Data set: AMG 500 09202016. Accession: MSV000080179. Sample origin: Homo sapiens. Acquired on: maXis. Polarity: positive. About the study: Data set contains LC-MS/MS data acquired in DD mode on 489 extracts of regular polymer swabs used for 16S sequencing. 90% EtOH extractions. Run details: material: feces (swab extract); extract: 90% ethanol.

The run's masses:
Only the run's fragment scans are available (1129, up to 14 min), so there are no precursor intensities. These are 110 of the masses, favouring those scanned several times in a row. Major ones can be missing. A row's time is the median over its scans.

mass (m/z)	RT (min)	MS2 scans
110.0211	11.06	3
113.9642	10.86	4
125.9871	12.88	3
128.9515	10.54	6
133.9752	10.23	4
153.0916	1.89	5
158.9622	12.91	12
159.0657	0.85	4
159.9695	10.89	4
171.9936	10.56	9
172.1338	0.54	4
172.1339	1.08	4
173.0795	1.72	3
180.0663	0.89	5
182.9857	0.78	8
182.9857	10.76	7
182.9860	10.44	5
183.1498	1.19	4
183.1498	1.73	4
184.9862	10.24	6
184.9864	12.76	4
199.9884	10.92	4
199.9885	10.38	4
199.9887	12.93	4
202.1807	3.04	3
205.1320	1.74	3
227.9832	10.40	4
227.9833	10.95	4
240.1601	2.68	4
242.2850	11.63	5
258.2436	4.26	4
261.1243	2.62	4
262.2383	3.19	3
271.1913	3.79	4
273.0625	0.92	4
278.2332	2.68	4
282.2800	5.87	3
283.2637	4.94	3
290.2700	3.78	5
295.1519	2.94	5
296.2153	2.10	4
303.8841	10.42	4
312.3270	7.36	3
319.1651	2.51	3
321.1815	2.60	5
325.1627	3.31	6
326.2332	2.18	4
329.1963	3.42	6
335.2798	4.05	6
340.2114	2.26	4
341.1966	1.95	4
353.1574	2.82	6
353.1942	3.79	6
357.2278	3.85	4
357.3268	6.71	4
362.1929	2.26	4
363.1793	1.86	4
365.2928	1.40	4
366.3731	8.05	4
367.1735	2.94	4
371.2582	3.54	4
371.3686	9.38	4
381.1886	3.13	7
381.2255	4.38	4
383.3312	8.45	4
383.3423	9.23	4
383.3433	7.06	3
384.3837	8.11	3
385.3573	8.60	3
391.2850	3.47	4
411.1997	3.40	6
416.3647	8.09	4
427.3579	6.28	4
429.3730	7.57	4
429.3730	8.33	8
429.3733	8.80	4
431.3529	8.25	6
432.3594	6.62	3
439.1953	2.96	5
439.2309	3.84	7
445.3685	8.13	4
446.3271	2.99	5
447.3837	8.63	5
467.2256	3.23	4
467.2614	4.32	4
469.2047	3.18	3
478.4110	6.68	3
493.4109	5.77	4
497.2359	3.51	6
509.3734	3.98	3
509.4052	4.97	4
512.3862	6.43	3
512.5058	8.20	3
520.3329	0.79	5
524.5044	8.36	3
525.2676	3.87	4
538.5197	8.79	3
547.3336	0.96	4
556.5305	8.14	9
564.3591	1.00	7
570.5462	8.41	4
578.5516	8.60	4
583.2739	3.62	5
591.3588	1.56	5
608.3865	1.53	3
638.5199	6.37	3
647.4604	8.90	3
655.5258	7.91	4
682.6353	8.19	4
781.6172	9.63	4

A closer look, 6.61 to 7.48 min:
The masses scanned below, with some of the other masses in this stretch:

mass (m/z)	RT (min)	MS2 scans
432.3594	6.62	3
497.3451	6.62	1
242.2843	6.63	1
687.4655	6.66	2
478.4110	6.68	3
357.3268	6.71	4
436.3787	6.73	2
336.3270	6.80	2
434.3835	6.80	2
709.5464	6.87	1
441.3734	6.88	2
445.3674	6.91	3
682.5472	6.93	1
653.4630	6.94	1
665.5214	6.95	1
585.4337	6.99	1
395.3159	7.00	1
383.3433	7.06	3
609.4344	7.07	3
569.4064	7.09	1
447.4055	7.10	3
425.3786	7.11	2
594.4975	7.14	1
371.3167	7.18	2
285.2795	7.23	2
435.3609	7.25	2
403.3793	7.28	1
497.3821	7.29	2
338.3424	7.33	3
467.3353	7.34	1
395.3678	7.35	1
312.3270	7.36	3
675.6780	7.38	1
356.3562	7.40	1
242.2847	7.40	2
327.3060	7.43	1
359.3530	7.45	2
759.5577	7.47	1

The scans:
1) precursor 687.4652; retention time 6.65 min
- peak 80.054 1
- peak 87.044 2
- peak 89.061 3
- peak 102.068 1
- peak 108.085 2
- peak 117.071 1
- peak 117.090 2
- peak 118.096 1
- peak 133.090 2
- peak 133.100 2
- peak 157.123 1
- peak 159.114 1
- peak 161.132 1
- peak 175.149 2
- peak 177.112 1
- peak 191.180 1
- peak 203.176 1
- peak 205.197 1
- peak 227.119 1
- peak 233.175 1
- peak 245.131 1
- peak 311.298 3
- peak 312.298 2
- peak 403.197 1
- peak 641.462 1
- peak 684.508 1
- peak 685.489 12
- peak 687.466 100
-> Precursor loses CH2O2 to 641.462. By mass alone: 159.114 C7H15N2O2+, 157.123 C9H17O2+, 117.071 C9H9+, 87.044 C4H7O2+. No confident formula. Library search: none.

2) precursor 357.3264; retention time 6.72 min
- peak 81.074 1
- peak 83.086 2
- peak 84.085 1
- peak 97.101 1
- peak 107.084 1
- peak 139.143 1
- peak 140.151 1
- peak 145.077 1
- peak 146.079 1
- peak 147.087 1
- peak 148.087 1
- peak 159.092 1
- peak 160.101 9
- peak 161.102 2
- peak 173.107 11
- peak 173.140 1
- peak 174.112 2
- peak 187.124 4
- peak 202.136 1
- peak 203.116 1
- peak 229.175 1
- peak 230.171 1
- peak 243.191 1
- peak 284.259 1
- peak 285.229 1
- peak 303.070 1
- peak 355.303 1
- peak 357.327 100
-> Likely formula C24H40N2 ([M+H]+, ion C24H41N2+). Likely class: Benzimidazoles.
Candidates for C24H40N2 [M+H]+, with the chance of each: 6% 4,5-dimethyl-2-pentadecyl-1H-benzimidazole, CCCCCCCCCCCCCCCc1nc2c(C)c(C)ccc2[nH]1 | 5% CCCCCCCCCCCCCCCc1nc2cc(C)c(C)cc2[nH]1 (in silico) | 89% something else
Fragment ions: 357.327 precursor | 187.124 C12H15N2+ | 173.107 C11H13N2+ | 160.101 C10H12N2+• | 159.092 C10H11N2+ | 145.077 C9H9N2+ | 97.101 C7H13+ | 83.086 C6H11+

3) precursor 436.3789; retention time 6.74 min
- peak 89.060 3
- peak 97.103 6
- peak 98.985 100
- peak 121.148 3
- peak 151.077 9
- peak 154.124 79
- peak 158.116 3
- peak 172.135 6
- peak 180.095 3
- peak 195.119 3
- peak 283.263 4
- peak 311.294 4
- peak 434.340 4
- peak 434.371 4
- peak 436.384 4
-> Likely formula C27H49NO3 ([M+H]+, ion C27H50NO3+). Some main peaks are unassigned, so the spectrum may be mixed.

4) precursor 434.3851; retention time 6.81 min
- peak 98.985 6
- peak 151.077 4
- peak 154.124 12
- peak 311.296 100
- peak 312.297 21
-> Ion formula C24H52NO5+; adduct and structure open. Some main peaks are unassigned, so the spectrum may be mixed.

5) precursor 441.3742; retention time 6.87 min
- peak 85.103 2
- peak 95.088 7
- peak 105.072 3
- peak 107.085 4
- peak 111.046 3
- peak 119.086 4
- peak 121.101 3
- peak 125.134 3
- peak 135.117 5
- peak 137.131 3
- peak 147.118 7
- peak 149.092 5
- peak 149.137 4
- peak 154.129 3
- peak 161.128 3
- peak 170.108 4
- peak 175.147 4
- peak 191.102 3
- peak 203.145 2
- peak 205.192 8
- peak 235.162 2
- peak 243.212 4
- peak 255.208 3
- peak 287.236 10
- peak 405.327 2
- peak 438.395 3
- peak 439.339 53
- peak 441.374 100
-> Best ion formula, uncertain: C30H49O2+.

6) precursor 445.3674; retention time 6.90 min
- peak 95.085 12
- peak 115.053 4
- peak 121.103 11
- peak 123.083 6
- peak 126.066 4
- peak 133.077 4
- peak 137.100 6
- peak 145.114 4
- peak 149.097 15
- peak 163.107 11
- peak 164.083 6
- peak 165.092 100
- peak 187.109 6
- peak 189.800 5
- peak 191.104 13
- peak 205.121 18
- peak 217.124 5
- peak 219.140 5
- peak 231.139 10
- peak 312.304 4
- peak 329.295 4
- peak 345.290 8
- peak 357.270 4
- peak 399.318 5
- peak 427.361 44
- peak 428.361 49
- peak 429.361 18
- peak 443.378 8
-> Ion formula C29H49O3+; adduct and structure open. A better scan would help confirm this.
Fragment ions: 427.361 C29H47O2+ loss of H2O | 231.139 C15H19O2+ | 217.124 C14H17O2+ | 165.092 C10H13O2+ | 149.097 C10H13O+ | 121.103 C9H13+ | 95.085 C7H11+

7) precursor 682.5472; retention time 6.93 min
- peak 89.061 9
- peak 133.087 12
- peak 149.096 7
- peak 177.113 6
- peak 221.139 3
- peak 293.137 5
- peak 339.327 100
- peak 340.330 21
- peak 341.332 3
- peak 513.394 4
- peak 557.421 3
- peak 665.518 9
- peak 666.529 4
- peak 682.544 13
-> Likely formula C36H72O10 ([M+NH4]+, ion C36H76NO10+).
Candidates for C36H72O10 [M+NH4]+, with the chance of each: 20% CCCCCCCCCCCCCCCCCCCC(=O)OCCOCCOCCOCCOCCOCCOCCOCCO (in silico) | 4% CCCCCCCCC=CCCCCCCCCOCCOCCOCCOCCOCCOCCOCCOCCOCCO | 76% something else
Fragment ions: 682.544 precursor | 339.327 C22H43O2+ | 149.096 C10H13O+

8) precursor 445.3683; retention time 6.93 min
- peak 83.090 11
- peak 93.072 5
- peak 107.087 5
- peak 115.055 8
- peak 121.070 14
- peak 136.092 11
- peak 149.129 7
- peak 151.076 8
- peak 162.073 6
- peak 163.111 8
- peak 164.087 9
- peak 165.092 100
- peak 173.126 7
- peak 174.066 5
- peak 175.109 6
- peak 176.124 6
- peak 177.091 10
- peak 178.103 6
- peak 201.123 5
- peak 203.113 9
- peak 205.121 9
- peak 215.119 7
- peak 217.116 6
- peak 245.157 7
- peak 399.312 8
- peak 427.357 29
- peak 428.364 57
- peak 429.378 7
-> Ion formula C29H49O3+; adduct and structure open.

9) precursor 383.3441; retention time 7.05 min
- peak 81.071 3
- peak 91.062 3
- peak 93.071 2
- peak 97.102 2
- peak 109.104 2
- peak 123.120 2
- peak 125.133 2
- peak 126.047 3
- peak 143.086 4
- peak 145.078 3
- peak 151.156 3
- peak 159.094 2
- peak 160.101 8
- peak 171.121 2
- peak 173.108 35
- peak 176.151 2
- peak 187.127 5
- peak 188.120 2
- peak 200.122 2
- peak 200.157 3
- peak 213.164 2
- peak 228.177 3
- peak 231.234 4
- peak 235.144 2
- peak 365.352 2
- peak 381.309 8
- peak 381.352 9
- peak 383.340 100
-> By mass alone: 173.108 C11H13N2+, 143.086 C11H11+, 125.133 C9H17+, 97.102 C7H13+, 93.071 C7H9+, 81.071 C6H9+. Tentative formulas, best first: C26H43N2+ 0.18. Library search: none.

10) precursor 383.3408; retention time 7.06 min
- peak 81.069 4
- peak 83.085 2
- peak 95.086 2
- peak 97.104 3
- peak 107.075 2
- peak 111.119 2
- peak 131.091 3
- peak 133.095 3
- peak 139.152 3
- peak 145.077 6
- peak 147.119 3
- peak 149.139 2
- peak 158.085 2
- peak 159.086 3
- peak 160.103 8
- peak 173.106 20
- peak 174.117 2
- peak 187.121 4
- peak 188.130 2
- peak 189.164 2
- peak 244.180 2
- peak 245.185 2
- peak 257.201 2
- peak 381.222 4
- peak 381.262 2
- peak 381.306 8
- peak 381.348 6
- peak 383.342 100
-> By mass alone: 95.086 C7H11+, 83.085 C6H11+. No confident formula. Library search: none.

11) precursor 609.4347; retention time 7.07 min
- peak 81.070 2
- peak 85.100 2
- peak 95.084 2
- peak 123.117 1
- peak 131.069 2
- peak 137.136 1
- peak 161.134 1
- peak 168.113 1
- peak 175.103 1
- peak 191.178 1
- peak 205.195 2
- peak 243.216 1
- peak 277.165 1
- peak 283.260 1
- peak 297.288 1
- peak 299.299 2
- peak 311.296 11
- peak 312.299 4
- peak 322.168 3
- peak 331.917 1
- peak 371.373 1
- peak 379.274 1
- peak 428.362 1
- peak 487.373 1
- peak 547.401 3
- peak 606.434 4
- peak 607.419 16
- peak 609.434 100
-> Best ion formula, uncertain: C33H62NaO8+.

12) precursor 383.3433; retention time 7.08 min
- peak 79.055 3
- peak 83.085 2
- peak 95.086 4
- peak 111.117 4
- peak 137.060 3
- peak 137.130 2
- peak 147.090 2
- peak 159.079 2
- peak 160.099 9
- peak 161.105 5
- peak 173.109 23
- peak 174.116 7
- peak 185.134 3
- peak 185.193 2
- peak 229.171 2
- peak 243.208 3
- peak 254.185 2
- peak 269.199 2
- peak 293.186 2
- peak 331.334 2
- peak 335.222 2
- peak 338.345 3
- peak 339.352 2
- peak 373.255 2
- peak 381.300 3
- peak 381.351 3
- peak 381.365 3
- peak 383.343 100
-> By mass alone: 111.117 C8H15+, 95.086 C7H11+, 83.085 C6H11+, 79.055 C6H7+. No confident formula. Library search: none.

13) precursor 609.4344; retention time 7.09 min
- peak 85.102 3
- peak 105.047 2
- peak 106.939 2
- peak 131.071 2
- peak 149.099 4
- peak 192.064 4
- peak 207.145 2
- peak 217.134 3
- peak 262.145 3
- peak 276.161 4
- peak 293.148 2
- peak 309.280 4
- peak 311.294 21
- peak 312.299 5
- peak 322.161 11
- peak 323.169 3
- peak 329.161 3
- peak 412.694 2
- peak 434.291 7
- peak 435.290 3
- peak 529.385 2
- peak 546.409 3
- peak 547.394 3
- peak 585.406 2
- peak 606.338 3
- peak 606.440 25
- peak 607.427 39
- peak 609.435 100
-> By mass alone: 131.071 C6H11O3+, 85.102 C6H13+. No confident formula. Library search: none.

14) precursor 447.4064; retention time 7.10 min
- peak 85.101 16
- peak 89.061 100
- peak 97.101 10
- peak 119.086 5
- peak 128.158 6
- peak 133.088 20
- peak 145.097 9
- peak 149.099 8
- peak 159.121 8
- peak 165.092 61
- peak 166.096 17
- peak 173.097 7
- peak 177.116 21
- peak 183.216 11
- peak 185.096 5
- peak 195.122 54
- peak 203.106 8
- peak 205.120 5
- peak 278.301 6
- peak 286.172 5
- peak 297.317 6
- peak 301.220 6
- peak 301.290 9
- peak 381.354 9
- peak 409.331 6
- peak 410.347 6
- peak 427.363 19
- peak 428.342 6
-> Best ion formula, uncertain: C26H55O5+. A better scan would help confirm this.

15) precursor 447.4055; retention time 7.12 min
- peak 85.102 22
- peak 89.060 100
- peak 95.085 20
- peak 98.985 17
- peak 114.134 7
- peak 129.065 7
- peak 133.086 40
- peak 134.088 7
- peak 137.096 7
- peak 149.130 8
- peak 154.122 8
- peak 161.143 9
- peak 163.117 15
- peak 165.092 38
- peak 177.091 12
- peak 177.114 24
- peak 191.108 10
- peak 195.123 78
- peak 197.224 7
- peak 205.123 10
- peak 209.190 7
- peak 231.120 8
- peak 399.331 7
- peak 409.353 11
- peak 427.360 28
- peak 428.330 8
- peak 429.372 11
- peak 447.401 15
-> Best ion formula, uncertain: C26H55O5+. A better scan would help confirm this.

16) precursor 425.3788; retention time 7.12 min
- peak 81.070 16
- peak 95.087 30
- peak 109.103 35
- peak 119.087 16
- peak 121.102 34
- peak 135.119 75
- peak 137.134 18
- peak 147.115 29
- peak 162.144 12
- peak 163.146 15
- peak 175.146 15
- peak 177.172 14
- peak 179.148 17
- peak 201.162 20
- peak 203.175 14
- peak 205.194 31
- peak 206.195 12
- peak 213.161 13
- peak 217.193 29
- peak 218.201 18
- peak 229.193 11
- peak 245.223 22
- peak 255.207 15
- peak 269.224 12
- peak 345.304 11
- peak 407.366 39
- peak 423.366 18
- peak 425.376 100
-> By mass alone: 137.134 C10H17+, 121.102 C9H13+, 95.087 C7H11+, 81.070 C6H9+. No confident formula. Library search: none.

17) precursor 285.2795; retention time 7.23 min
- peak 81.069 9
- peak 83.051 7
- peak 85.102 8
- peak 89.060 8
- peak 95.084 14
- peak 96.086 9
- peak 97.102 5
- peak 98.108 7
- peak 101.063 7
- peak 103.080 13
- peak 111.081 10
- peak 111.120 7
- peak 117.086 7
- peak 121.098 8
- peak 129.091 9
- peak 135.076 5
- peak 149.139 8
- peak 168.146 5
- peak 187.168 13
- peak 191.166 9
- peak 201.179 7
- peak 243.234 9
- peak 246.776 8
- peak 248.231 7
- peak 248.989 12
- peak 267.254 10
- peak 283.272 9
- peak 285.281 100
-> Ion formula C18H37O2+; adduct and structure open.

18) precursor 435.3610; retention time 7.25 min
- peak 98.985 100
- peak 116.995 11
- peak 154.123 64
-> Best ion formula, uncertain: C24H52O4P+.
Candidates for C24H51O4P [M+H]+, with the chance of each: 26% Tris(2-ethylhexyl)phosphate, CCCCC(CC)COP(=O)(OCC(CC)CCCC)OCC(CC)CCCC | 74% something else
Fragment ions: 98.985 H4O4P+

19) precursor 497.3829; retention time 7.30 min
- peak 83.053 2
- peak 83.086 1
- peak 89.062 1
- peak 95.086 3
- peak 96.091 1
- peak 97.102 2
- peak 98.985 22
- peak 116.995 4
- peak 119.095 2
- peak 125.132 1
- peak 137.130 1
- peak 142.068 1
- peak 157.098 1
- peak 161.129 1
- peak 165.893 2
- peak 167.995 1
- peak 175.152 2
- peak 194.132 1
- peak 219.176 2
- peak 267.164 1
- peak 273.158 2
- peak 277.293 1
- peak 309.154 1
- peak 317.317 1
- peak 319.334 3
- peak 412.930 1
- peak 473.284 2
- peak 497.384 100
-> By mass alone: 97.102 C7H13+, 95.086 C7H11+, 83.086 C6H11+. No confident formula. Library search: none.

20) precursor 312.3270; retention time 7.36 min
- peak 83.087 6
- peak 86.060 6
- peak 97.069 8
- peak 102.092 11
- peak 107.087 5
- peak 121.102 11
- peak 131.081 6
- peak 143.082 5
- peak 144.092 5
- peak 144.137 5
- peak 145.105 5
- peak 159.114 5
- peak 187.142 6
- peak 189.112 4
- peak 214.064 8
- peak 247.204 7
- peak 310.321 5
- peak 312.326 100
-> Best ion formula, uncertain: C20H42NO+. A better scan would help confirm this.

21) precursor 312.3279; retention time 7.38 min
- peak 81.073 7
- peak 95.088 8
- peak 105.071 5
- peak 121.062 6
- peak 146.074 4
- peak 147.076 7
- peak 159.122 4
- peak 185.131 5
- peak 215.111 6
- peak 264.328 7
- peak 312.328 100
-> Best ion formula, uncertain: C20H42NO+. A better scan would help confirm this.

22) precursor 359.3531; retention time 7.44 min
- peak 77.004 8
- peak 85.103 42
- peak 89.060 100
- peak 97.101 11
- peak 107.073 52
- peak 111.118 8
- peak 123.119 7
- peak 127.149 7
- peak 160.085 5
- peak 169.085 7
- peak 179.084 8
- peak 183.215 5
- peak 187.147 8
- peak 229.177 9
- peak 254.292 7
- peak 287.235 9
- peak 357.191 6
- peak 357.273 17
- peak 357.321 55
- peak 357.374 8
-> Best ion formula, uncertain: C22H47O3+. A better scan would help confirm this. Some main peaks are unassigned, so the spectrum may be mixed.

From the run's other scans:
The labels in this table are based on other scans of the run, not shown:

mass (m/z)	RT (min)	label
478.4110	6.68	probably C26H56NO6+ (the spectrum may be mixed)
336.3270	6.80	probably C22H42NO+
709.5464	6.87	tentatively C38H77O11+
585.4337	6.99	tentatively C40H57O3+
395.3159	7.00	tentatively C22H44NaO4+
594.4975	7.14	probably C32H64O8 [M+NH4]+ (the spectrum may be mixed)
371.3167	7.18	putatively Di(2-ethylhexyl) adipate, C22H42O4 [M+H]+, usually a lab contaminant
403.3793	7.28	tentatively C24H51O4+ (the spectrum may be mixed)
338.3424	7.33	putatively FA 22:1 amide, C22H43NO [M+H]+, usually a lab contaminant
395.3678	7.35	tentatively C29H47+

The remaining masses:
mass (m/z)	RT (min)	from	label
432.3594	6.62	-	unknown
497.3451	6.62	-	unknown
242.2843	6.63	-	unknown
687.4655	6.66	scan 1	unknown
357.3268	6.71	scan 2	probably C24H40N2 [M+H]+
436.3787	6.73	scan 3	probably C27H49NO3 [M+H]+ (the spectrum may be mixed)
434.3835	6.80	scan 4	probably C24H52NO5+ (the spectrum may be mixed)
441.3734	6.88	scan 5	tentatively C30H49O2+
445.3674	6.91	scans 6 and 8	probably C29H49O3+
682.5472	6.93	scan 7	probably C36H72O10 [M+NH4]+
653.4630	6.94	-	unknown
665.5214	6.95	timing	probably [M+H]+ of the molecule that gives 682.5472 (C36H72O10)
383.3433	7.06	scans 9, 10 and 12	unknown
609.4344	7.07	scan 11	tentatively C33H62NaO8+
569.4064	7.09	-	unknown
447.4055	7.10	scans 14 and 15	tentatively C26H55O5+
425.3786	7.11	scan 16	unknown
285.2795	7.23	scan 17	probably C18H37O2+
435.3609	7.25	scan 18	tentatively C24H52O4P+
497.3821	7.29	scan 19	unknown
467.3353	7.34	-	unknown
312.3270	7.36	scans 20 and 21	tentatively C20H42NO+
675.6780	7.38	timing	probably [2M+H]+ of the molecule that gives 338.3424 (putatively FA 22:1 amide), usually a lab contaminant
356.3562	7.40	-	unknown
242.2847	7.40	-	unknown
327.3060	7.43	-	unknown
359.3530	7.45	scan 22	tentatively C22H47O3+ (the spectrum may be mixed)
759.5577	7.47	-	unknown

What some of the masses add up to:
- At 6.93 min, 2 masses probably come from one molecule, C36H72O10: 682.5472 [M+NH4]+ and 665.5214 [M+H]+.
- At 7.33 min, 2 masses probably come from one molecule, putatively FA 22:1 amide (C22H43NO), usually a lab contaminant: 338.3424 [M+H]+ and 675.6780 [2M+H]+.